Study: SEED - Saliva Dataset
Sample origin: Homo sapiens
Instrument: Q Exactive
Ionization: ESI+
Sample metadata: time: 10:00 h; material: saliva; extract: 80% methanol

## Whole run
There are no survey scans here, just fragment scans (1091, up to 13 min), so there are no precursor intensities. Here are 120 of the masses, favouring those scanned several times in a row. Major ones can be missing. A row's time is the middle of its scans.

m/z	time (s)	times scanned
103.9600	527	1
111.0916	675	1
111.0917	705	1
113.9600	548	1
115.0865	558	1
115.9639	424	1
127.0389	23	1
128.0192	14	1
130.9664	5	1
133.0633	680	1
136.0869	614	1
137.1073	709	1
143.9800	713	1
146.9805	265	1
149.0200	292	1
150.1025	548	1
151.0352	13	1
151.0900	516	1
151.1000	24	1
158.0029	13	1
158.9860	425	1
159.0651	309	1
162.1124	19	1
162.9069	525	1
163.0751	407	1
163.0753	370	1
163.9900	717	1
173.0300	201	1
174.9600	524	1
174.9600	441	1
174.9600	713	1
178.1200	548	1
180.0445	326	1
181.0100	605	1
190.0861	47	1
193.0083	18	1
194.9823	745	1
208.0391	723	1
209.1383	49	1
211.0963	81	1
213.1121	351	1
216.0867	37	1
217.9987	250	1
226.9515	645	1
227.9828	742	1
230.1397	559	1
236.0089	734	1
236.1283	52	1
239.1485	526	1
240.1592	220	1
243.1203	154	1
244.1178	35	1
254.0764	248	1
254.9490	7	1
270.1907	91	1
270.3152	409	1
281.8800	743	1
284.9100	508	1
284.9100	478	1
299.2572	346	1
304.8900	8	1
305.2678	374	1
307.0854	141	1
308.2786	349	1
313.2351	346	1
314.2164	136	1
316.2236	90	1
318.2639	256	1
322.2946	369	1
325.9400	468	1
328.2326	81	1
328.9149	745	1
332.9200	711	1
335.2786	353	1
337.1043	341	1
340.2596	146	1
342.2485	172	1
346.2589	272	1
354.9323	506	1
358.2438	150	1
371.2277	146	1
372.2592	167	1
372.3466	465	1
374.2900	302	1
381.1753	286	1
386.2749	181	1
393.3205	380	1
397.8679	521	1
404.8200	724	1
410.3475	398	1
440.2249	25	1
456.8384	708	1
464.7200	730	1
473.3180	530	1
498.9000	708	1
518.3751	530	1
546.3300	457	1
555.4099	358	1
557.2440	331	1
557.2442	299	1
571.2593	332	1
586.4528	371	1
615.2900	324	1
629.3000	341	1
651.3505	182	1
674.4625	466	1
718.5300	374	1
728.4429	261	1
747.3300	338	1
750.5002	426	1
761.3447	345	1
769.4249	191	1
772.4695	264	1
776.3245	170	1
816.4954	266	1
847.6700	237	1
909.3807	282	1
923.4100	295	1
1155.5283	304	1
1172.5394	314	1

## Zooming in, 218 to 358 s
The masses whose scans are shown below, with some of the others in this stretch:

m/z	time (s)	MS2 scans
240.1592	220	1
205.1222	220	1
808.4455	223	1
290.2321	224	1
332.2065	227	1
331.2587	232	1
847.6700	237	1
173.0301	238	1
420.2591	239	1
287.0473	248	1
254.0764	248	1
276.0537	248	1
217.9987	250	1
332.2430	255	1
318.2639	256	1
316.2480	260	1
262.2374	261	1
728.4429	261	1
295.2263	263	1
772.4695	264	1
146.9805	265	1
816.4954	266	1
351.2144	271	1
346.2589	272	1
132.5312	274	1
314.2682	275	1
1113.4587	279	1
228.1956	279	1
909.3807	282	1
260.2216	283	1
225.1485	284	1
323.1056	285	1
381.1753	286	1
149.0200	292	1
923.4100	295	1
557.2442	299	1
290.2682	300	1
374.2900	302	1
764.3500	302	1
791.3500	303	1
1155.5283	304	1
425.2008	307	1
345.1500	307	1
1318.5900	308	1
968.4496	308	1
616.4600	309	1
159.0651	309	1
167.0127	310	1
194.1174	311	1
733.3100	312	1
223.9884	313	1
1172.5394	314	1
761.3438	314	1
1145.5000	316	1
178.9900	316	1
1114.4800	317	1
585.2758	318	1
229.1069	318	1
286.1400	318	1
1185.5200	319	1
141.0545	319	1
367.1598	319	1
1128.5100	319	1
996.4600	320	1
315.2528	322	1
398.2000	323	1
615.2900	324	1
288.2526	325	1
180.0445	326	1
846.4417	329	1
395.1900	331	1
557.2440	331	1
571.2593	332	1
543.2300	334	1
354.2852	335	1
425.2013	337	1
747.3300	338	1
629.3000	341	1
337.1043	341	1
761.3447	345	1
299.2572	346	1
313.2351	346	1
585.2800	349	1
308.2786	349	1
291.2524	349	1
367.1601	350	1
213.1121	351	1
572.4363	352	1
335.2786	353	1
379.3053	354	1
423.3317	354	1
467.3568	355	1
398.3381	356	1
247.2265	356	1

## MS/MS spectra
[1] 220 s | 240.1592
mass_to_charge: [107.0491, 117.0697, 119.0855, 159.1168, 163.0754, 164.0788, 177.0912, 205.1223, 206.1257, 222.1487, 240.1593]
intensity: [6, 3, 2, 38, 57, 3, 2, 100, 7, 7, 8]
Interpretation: Likely 2-Hydroxyibuprofen, CC(C(=O)O)c1ccc(CC(C)(C)O)cc1 (C13H18O3, [M+NH4]+). Estimated probability 0.82. Likely class: Phenylpropanoic acids.
Peak formulas, by exact mass: m/z 107.0491 C7H7O+; m/z 159.1168 C12H15+; m/z 163.0754 C10H11O2+ from *Cc1ccc(C(C)C(=O)O)cc1; m/z 205.1223 C13H17O2+ (H2O + NH3 lost); m/z 222.1487 C13H20NO2+ (H2O lost); m/z 240.1593 C13H22NO3+ (precursor)
Chance of each structure for C13H18O3 [M+NH4]+: 0.82 2-Hydroxyibuprofen, CC(C(=O)O)c1ccc(CC(C)(C)O)cc1; 0.18 not listed

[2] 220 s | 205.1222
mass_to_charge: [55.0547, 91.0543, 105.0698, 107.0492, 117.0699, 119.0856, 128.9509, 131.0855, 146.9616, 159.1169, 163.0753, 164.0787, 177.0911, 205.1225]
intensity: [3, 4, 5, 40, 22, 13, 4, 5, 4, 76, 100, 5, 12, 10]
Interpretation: Elutes with scan 1, and the two masses fit one molecule, C13H18O3, as [M+NH4]+ there and [M+H-H2O]+ here. The ion is then C13H17O2+.
Peak formulas, by exact mass: m/z 91.0543 C7H7+; m/z 105.0698 C8H9+; m/z 107.0492 C7H7O+ (C6H10O lost); m/z 117.0699 C9H9+ (C4H8O2 lost); m/z 119.0856 C9H11+ (C4H6O2 lost); m/z 131.0855 C10H11+ (C3H6O2 lost); m/z 159.1169 C12H15+ (CH2O2 lost); m/z 163.0753 C10H11O2+ (C3H6 lost); m/z 177.0911 C11H13O2+ (C2H4 lost); m/z 205.1225 C13H17O2+ (precursor)

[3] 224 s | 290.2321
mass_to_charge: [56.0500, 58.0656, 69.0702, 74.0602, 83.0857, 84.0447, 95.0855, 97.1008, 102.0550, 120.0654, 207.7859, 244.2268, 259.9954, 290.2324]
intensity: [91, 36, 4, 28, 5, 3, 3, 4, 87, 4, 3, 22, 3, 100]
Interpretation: C15H32NO4+; most likely C15H31NO4 as [M+H]+. No structure assigned. Estimated probability 0.90.
Peak formulas, by exact mass: m/z 56.0500 C3H6N+; m/z 58.0656 C3H8N+; m/z 69.0702 C5H9+; m/z 74.0602 C3H8NO+; m/z 83.0857 C6H11+; m/z 97.1008 C7H13+; m/z 102.0550 C4H8NO2+; m/z 120.0654 C4H10NO3+; m/z 244.2268 C14H30NO2+ (CH2O2 lost); m/z 290.2324 C15H32NO4+ (precursor)

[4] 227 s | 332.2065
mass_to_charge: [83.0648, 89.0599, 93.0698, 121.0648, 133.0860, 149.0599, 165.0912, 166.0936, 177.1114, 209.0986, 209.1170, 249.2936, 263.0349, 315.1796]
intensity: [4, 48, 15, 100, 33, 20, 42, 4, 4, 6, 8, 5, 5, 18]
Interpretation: Composition C16H30NO6+; not identified further. Estimated probability 1.00. Likely class: Phenol ethers.
Peak formulas, by exact mass: m/z 89.0599 C4H9O2+; m/z 93.0698 C7H9+; m/z 121.0648 C8H9O+; m/z 133.0860 C6H13O3+; m/z 149.0599 C9H9O2+; m/z 165.0912 C10H13O2+; m/z 177.1114 C8H17O4+; m/z 315.1796 C16H27O6+ (NH3 lost)

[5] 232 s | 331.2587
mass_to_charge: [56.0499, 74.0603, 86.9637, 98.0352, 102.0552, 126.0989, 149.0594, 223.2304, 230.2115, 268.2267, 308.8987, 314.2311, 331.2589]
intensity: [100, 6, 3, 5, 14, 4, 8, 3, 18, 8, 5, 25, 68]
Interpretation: C17H35N2O4+; most likely C17H34N2O4 as [M+H]+. No structure assigned. Estimated probability 0.93. Likely class: Carboxylic acids and derivatives.
Peak formulas, by exact mass: m/z 56.0499 C3H6N+; m/z 74.0603 C3H8NO+; m/z 102.0552 C4H8NO2+; m/z 149.0594 C9H9O2+; m/z 230.2115 C13H28NO2+; m/z 268.2267 C16H30NO2+ (CH5NO2 lost); m/z 331.2589 C17H35N2O4+ (precursor)

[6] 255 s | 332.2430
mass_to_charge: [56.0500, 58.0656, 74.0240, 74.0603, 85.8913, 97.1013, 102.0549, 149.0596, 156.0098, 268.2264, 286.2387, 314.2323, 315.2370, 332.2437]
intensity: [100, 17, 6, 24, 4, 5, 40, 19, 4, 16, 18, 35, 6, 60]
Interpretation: C17H34NO5+; most likely C17H33NO5 as [M+H]+. No structure assigned. Estimated probability 0.98. Likely class: Carboxylic acids and derivatives.
Peak formulas, by exact mass: m/z 56.0500 C3H6N+; m/z 58.0656 C3H8N+; m/z 74.0240 C2H4NO2+; m/z 74.0603 C3H8NO+; m/z 97.1013 C7H13+; m/z 102.0549 C4H8NO2+; m/z 149.0596 C9H9O2+; m/z 268.2264 C16H30NO2+ (CH2O2 + H2O lost); m/z 286.2387 C16H32NO3+ (CH2O2 lost); m/z 314.2323 C17H32NO4+ (H2O lost); m/z 332.2437 C17H34NO5+ (precursor)

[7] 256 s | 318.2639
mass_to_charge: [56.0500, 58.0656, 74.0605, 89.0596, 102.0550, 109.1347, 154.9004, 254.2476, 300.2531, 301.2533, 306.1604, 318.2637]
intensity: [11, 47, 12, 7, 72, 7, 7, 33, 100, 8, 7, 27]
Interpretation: C17H36NO4+; most likely C17H35NO4 as [M+H]+. No structure assigned. Estimated probability 0.95.
Peak formulas, by exact mass: m/z 56.0500 C3H6N+; m/z 58.0656 C3H8N+; m/z 74.0605 C3H8NO+; m/z 102.0550 C4H8NO2+; m/z 254.2476 C16H32NO+ (CH2O2 + H2O lost); m/z 300.2531 C17H34NO3+ (H2O lost); m/z 318.2637 C17H36NO4+ (precursor)

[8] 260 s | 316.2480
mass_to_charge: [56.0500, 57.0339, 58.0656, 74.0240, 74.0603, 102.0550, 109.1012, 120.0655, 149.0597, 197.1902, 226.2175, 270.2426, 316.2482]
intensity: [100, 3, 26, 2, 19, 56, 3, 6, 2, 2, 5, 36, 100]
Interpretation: Level 3: related to the [M+H]+ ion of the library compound, CCCCCCCCCCCCC(=O)NC(CCCC(=O)O)C(=O)O, with -C2H2O (-42.0106 Da). Formula C17H33NO4, [M+H]+. The link is tentative.
Peak formulas, by exact mass: m/z 56.0500 C3H6N+; m/z 57.0339 C3H5O+; m/z 74.0603 C3H8NO+; m/z 102.0550 C4H8NO2+; m/z 109.1012 C8H13+; m/z 120.0655 C4H10NO3+; m/z 197.1902 C13H25O+; m/z 316.2482 C17H34NO4+ (precursor)

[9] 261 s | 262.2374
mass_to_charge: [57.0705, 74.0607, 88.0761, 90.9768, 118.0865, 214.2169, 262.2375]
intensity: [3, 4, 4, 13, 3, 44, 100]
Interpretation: Composition C14H32NO3+; not identified further. Estimated probability 0.94. Likely class: Organonitrogen compounds.
Peak formulas, by exact mass: m/z 57.0705 C4H9+; m/z 74.0607 C3H8NO+; m/z 88.0761 C4H10NO+; m/z 118.0865 C5H12NO2+; m/z 214.2169 C13H28NO+ (CH4O2 lost); m/z 262.2375 C14H32NO3+ (precursor)
Chance of each structure for C14H32NO3 [M]+: 0.15 CCCCCCCCCC[N+](O)(CCO)CCO (in silico); 0.85 not listed

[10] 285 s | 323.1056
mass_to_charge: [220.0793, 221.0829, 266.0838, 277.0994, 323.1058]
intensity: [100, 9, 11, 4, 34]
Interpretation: C15H19N2O4S+; most likely C15H18N2O4S as [M+H]+. No structure assigned. Estimated probability 0.76. Likely class: Carboxylic acids and derivatives.
Peak formulas, by exact mass: m/z 220.0793 C12H14NOS+; m/z 266.0838 C13H16NO3S+ (C2H3NO lost); m/z 323.1058 C15H19N2O4S+ (precursor)

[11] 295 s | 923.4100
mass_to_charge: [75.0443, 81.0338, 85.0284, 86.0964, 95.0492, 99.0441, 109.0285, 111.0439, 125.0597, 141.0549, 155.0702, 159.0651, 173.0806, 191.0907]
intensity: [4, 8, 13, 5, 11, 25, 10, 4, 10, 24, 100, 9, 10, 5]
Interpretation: By mass alone: 159.0651 C7H11O4+, 155.0702 C8H11O3+, 141.0549 C7H9O3+, 125.0597 C7H9O2+, 109.0285 C6H5O2+, 99.0441 C5H7O2+, 95.0492 C6H7O+, 85.0284 C4H5O2+, 81.0338 C5H5O+. Formula: undetermined. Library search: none.

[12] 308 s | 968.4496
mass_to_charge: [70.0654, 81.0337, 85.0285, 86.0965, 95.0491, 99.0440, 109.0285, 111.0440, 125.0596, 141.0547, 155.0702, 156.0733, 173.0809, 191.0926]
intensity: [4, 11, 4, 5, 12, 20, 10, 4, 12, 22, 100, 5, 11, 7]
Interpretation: By mass alone: 173.0809 C8H13O4+, 155.0702 C8H11O3+, 141.0547 C7H9O3+, 125.0596 C7H9O2+, 109.0285 C6H5O2+, 99.0440 C5H7O2+, 95.0491 C6H7O+, 86.0965 C5H12N+, 81.0337 C5H5O+. Formula: undetermined. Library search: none.

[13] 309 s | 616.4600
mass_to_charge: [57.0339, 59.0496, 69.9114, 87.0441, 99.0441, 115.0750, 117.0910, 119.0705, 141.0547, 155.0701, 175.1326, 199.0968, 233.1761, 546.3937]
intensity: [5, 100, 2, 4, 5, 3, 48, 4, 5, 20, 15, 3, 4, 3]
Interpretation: Likely PPG (10), CC(O)COC(C)COC(C)COC(C)COC(C)COC(C)COC(C)COC(C)COC(C)COC(C)CO (C30H62O11, [M+NH4]+). Estimated probability 0.80. Likely class: Organooxygen compounds.
Peak formulas, by exact mass: m/z 57.0339 C3H5O+; m/z 59.0496 C3H7O+; m/z 87.0441 C4H7O2+; m/z 99.0441 C5H7O2+; m/z 117.0910 C6H13O2+; m/z 141.0547 C7H9O3+; m/z 155.0701 C8H11O3+; m/z 175.1326 C9H19O3+
Chance of each structure for C30H62O11 [M+NH4]+: 0.80 PPG (10), CC(O)COC(C)COC(C)COC(C)COC(C)COC(C)COC(C)COC(C)COC(C)COC(C)CO; 0.06 CC(O)COC(C)COC(C)COC(C)COC(C)COCC(C)OCC(C)OCC(C)OCC(C)OCC(C)O; 0.14 not listed

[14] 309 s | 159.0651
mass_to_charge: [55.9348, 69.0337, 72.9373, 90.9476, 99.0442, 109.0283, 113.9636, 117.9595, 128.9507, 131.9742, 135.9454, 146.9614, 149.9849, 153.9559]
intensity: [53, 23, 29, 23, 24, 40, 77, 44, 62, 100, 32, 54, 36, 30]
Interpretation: Best ion formula, uncertain: C7H11O4+. Some main peaks are unassigned, so the spectrum may be mixed.

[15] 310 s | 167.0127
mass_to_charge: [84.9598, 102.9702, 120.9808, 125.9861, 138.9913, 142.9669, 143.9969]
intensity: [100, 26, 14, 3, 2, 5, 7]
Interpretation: Likely inorganic or metal-containing ion. Estimated probability 0.80.

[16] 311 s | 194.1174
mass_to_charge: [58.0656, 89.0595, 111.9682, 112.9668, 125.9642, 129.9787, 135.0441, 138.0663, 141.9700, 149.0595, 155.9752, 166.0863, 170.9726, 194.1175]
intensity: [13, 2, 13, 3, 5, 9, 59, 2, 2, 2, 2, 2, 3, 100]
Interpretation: C11H16NO2+; most likely C11H16NO2 as [M]+. No structure assigned. A better scan would help confirm this. Estimated probability 0.76.
Peak formulas, by exact mass: m/z 58.0656 C3H8N+; m/z 135.0441 C8H7O2+ (C3H9N lost); m/z 149.0595 C9H9O2+ (C2H7N lost); m/z 194.1175 C11H16NO2+ (precursor)
Chance of each structure for C11H16NO2 [M]+: 0.43 (4-carboxyphenyl)methyl-trimethylazanium, C[N+](C)(C)Cc1ccc(C(=O)O)cc1; 0.03 (3-carboxyphenyl)methyl-trimethylazanium, C[N+](C)(C)Cc1cccc(C(=O)O)c1; 0.54 not listed

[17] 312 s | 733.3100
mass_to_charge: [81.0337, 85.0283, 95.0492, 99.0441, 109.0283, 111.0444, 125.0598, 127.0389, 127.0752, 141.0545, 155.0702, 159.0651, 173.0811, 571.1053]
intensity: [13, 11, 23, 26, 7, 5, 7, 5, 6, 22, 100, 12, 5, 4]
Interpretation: By mass alone: 173.0811 C8H13O4+, 155.0702 C8H11O3+, 141.0545 C7H9O3+, 127.0752 C7H11O2+, 127.0389 C6H7O3+, 125.0598 C7H9O2+, 109.0283 C6H5O2+, 99.0441 C5H7O2+, 95.0492 C6H7O+, 85.0283 C4H5O2+, 81.0337 C5H5O+. Candidate ion formulas, none certain: C30H53O20+ 0.16; C28H54NaO20+ 0.08. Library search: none.

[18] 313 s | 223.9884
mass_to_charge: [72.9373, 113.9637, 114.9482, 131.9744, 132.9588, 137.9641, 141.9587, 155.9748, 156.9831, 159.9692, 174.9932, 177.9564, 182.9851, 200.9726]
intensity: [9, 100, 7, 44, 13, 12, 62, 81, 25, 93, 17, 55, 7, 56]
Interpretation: Likely inorganic or metal-containing ion. Estimated probability 0.80.

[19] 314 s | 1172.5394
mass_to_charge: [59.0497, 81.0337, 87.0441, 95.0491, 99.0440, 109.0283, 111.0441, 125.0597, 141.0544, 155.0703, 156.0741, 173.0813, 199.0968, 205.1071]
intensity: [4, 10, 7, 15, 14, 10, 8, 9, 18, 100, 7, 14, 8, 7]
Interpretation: By mass alone: 155.0703 C8H11O3+, 141.0544 C7H9O3+, 125.0597 C7H9O2+, 111.0441 C6H7O2+, 109.0283 C6H5O2+, 99.0440 C5H7O2+, 95.0491 C6H7O+, 87.0441 C4H7O2+, 81.0337 C5H5O+. Formula: undetermined. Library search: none.

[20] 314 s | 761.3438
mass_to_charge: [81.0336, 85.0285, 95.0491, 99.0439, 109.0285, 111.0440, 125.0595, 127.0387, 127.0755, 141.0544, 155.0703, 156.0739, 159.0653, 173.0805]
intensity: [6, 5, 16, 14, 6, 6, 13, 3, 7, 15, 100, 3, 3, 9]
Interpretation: Best ion formula, uncertain: C32H57O20+. Another ion of the same compound would help confirm this. Estimated probability 0.54.
Peak formulas, by exact mass: m/z 81.0336 C5H5O+; m/z 85.0285 C4H5O2+; m/z 95.0491 C6H7O+; m/z 99.0439 C5H7O2+; m/z 109.0285 C6H5O2+; m/z 111.0440 C6H7O2+; m/z 125.0595 C7H9O2+; m/z 127.0755 C7H11O2+; m/z 141.0544 C7H9O3+; m/z 155.0703 C8H11O3+; m/z 173.0805 C8H13O4+

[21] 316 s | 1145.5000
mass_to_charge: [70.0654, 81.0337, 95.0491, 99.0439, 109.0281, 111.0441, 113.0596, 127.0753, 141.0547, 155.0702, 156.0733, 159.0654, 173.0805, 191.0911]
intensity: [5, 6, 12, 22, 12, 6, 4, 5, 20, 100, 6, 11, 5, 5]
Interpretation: Best ion formula, uncertain: C54H81O26+. Another ion of the same compound would help confirm this. Estimated probability 0.53.
Peak formulas, by exact mass: m/z 81.0337 C5H5O+; m/z 95.0491 C6H7O+; m/z 99.0439 C5H7O2+; m/z 109.0281 C6H5O2+; m/z 111.0441 C6H7O2+; m/z 113.0596 C6H9O2+; m/z 127.0753 C7H11O2+; m/z 141.0547 C7H9O3+; m/z 155.0702 C8H11O3+; m/z 159.0654 C7H11O4+; m/z 173.0805 C8H13O4+; m/z 191.0911 C8H15O5+

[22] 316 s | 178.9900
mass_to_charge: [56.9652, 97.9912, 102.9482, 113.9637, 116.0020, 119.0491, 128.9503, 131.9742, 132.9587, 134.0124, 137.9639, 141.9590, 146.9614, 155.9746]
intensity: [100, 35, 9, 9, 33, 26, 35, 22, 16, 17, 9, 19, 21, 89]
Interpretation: Likely inorganic or metal-containing ion. Estimated probability 0.80.

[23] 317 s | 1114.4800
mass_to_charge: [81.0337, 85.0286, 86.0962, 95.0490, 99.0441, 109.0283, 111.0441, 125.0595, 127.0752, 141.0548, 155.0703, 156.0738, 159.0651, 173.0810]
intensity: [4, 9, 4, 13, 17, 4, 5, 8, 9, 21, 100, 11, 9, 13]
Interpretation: By mass alone: 173.0810 C8H13O4+, 159.0651 C7H11O4+, 155.0703 C8H11O3+, 141.0548 C7H9O3+, 127.0752 C7H11O2+, 125.0595 C7H9O2+, 111.0441 C6H7O2+, 99.0441 C5H7O2+, 95.0490 C6H7O+, 85.0286 C4H5O2+. Formula: undetermined. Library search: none.

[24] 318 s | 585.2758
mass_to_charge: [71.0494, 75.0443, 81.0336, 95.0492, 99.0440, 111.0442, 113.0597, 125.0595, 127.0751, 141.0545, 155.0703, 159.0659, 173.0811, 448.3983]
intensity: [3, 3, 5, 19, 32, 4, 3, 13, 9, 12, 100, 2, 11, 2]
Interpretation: Best ion formula, uncertain: C25H45O15+. Estimated probability 0.77.
Peak formulas, by exact mass: m/z 81.0336 C5H5O+; m/z 95.0492 C6H7O+; m/z 99.0440 C5H7O2+; m/z 125.0595 C7H9O2+; m/z 127.0751 C7H11O2+; m/z 141.0545 C7H9O3+; m/z 155.0703 C8H11O3+; m/z 173.0811 C8H13O4+

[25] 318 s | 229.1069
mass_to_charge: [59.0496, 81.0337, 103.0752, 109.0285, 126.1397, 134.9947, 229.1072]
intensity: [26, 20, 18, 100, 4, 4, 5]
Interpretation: Likely 5-[2-(2-methoxyethoxy)ethoxymethyl]furan-2-carbaldehyde, COCCOCCOCc1ccc(C=O)o1 (C11H16O5, [M+H]+). Estimated probability 0.76.
Peak formulas, by exact mass: m/z 59.0496 C3H7O+; m/z 81.0337 C5H5O+; m/z 103.0752 C5H11O2+; m/z 109.0285 C6H5O2+ from *Cc1ccc(C=O)o1; m/z 229.1072 C11H17O5+ (precursor)
Chance of each structure for C11H16O5 [M+H]+: 0.76 5-[2-(2-methoxyethoxy)ethoxymethyl]furan-2-carbaldehyde, COCCOCCOCc1ccc(C=O)o1; 0.24 not listed

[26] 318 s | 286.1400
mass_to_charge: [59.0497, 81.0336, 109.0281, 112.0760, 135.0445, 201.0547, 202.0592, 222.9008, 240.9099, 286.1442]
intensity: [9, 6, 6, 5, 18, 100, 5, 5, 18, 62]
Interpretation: By mass alone: 109.0281 C6H5O2+, 81.0336 C5H5O+, 59.0497 C3H7O+. Formula: undetermined. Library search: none.

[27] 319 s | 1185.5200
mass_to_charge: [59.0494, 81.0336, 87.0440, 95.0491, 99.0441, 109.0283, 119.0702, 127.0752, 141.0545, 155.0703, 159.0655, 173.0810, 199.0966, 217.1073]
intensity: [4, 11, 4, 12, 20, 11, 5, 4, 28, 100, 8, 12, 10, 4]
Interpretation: By mass alone: 173.0810 C8H13O4+, 159.0655 C7H11O4+, 155.0703 C8H11O3+, 141.0545 C7H9O3+, 109.0283 C6H5O2+, 99.0441 C5H7O2+, 95.0491 C6H7O+, 81.0336 C5H5O+. Formula: undetermined. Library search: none.

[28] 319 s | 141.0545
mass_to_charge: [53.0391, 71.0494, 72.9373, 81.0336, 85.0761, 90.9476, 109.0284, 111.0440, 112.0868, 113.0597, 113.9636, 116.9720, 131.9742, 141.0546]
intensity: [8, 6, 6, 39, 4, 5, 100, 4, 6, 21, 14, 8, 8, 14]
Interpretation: C7H9O3+; most likely C7H8O3 as [M+H]+. No structure assigned. Estimated probability 0.81.
Peak formulas, by exact mass: m/z 53.0391 C4H5+ (C3H4O3 lost); m/z 71.0494 C4H7O+ (C3H2O2 lost); m/z 81.0336 C5H5O+ (C2H4O2 lost); m/z 109.0284 C6H5O2+ (CH4O lost); m/z 113.0597 C6H9O2+ (CO lost); m/z 141.0546 C7H9O3+ (precursor)

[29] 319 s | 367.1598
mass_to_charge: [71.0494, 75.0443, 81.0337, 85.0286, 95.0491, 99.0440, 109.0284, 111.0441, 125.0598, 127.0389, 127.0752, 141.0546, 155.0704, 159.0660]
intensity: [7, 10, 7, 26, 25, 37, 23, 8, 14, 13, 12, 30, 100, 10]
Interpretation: Best ion formula, uncertain: C15H27O10+. Estimated probability 0.88.
Peak formulas, by exact mass: m/z 71.0494 C4H7O+; m/z 75.0443 C3H7O2+; m/z 81.0337 C5H5O+; m/z 85.0286 C4H5O2+; m/z 95.0491 C6H7O+; m/z 99.0440 C5H7O2+; m/z 109.0284 C6H5O2+; m/z 111.0441 C6H7O2+; m/z 125.0598 C7H9O2+; m/z 127.0389 C6H7O3+; m/z 127.0752 C7H11O2+; m/z 141.0546 C7H9O3+; m/z 155.0704 C8H11O3+; m/z 159.0660 C7H11O4+

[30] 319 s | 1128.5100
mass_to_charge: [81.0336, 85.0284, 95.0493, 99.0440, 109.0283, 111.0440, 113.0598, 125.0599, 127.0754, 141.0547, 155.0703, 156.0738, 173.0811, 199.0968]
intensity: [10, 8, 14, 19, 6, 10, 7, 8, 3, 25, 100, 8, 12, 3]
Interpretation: By mass alone: 173.0811 C8H13O4+, 155.0703 C8H11O3+, 141.0547 C7H9O3+, 125.0599 C7H9O2+, 113.0598 C6H9O2+, 111.0440 C6H7O2+, 109.0283 C6H5O2+, 99.0440 C5H7O2+, 95.0493 C6H7O+, 85.0284 C4H5O2+, 81.0336 C5H5O+. Formula: undetermined. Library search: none.

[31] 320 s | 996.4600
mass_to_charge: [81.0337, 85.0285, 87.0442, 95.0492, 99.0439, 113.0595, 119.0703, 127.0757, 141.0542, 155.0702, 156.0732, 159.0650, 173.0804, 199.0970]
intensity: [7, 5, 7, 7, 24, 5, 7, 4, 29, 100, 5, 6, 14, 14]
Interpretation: By mass alone: 155.0702 C8H11O3+, 119.0703 C5H11O3+, 113.0595 C6H9O2+, 99.0439 C5H7O2+, 95.0492 C6H7O+, 87.0442 C4H7O2+, 81.0337 C5H5O+. Formula: undetermined. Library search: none.

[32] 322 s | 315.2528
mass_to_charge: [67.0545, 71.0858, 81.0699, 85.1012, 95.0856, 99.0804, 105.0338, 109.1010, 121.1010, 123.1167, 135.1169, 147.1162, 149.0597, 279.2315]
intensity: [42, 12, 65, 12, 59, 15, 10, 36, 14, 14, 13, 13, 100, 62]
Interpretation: Level 3: C18H34O4 | [M+H]+ | FA 18:1;O2 or isomer.
Peak formulas, by exact mass: m/z 67.0545 C5H7+; m/z 71.0858 C5H11+; m/z 81.0699 C6H9+; m/z 85.1012 C6H13+; m/z 95.0856 C7H11+; m/z 99.0804 C6H11O+; m/z 105.0338 C7H5O+; m/z 109.1010 C8H13+; m/z 121.1010 C9H13+; m/z 123.1167 C9H15+; m/z 135.1169 C10H15+; m/z 147.1162 C11H15+; m/z 279.2315 C18H31O2+ (2 H2O lost)

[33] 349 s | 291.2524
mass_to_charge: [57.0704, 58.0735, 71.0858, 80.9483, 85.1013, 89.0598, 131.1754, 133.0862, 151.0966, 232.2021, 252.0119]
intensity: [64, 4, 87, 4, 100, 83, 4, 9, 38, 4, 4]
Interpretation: Composition C16H35O4+; not identified further. Estimated probability 1.00. Likely class: Organooxygen compounds.
Peak formulas, by exact mass: m/z 57.0704 C4H9+; m/z 71.0858 C5H11+; m/z 85.1013 C6H13+; m/z 151.0966 C6H15O4+

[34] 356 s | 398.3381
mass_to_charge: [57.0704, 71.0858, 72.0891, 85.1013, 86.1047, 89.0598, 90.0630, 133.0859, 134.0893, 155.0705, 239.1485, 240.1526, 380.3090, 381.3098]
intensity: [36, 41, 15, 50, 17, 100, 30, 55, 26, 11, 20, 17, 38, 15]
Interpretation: By mass alone: 155.0705 C8H11O3+, 133.0859 C6H13O3+, 89.0598 C4H9O2+, 85.1013 C6H13+, 71.0858 C5H11+, 57.0704 C4H9+. Formula: undetermined. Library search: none.

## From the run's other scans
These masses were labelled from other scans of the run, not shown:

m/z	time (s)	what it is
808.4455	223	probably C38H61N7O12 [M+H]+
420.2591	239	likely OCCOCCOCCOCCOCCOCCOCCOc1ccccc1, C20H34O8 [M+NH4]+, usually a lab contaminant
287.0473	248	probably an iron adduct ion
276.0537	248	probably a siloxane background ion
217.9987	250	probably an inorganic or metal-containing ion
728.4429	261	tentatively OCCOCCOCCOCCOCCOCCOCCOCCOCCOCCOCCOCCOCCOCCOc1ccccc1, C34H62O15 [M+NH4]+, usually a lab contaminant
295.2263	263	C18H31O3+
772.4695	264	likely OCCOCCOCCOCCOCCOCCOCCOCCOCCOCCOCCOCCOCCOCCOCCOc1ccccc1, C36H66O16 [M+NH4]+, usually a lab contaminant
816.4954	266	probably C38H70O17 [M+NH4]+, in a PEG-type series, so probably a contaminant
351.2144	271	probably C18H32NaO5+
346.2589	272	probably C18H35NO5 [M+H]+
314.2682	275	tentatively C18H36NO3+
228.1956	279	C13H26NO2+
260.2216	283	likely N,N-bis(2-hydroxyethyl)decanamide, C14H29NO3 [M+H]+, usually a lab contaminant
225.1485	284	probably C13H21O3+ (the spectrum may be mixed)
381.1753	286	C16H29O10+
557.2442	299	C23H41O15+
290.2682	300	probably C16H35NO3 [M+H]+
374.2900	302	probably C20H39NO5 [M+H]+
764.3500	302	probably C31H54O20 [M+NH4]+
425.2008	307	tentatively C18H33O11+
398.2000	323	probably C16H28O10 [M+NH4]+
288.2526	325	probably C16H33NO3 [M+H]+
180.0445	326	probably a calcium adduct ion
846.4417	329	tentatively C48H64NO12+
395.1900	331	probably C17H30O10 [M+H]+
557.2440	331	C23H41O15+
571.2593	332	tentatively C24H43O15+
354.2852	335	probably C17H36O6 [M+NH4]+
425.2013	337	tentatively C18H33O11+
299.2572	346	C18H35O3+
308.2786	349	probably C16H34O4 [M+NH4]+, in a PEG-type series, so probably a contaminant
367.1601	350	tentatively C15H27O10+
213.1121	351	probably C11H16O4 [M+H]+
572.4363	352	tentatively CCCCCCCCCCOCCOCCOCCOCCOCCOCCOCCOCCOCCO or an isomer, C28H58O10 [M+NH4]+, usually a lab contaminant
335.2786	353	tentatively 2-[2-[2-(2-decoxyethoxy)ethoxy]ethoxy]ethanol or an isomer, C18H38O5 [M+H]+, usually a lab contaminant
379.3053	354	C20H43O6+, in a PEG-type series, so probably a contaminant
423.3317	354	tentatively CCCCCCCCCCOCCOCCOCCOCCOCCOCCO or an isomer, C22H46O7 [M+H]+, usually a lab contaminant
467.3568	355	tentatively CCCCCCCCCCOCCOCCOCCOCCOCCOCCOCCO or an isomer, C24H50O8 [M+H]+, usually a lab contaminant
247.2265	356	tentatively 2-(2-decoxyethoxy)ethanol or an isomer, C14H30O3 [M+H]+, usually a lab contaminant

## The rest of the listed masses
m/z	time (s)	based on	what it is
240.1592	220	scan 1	likely 2-Hydroxyibuprofen, C13H18O3 [M+NH4]+
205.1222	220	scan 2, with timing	probably [M+H-H2O]+ of the molecule that gives 240.1592 (likely 2-Hydroxyibuprofen)
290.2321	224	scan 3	probably C15H31NO4 [M+H]+
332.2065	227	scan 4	C16H30NO6+
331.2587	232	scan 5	probably C17H34N2O4 [M+H]+
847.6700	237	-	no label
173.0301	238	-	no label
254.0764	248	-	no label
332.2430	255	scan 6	probably C17H33NO5 [M+H]+
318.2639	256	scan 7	probably C17H35NO4 [M+H]+
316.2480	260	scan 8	probably C17H33NO4 [M+H]+
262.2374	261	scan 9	C14H32NO3+
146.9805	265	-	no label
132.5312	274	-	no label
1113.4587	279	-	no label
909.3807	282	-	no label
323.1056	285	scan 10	probably C15H18N2O4S [M+H]+
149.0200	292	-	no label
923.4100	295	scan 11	no label
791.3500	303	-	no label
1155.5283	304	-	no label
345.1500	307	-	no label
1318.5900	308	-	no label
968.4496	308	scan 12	no label
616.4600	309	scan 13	likely PPG (10), C30H62O11 [M+NH4]+, usually a lab contaminant
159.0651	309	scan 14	tentatively C7H11O4+ (the spectrum may be mixed)
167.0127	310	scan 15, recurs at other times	probably an inorganic or metal-containing ion (perhaps background, or a peak's tail)
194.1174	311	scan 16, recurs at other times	probably C11H16NO2 [M]+ (perhaps background, or a peak's tail)
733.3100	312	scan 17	no label
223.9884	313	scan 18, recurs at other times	probably an inorganic or metal-containing ion (perhaps background, or a peak's tail)
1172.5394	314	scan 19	no label
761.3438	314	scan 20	tentatively C32H57O20+
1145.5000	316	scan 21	tentatively C54H81O26+
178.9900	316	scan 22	probably an inorganic or metal-containing ion
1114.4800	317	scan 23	no label
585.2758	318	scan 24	tentatively C25H45O15+
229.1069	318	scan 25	likely 5-[2-(2-methoxyethoxy)ethoxymethyl]furan-2-carbaldehyde, C11H16O5 [M+H]+
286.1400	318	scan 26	no label
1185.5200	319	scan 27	no label
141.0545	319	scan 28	probably C7H8O3 [M+H]+
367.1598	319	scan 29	tentatively C15H27O10+
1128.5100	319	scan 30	no label
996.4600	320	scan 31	no label
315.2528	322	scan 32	tentatively FA 18:1;O2 or an isomer, C18H34O4 [M+H]+
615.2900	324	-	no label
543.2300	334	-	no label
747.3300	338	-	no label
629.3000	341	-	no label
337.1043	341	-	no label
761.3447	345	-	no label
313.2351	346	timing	probably [M+Na]+ of the molecule that gives 308.2786 (C16H34O4), in a PEG-type series, so probably a contaminant
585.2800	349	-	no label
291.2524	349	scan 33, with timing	probably [M+H]+ of the molecule that gives 308.2786 (C16H34O4), in a PEG-type series, so probably a contaminant
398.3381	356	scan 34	no label

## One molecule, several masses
- At 220 s, 2 masses probably come from one molecule, likely 2-Hydroxyibuprofen (C13H18O3): 240.1592 [M+NH4]+ and 205.1222 [M+H-H2O]+.
- At 349 s, 3 masses probably come from one molecule, C16H34O4, in a PEG-type series, so probably a contaminant: 308.2786 [M+NH4]+, 291.2524 [M+H]+ and 313.2351 [M+Na]+.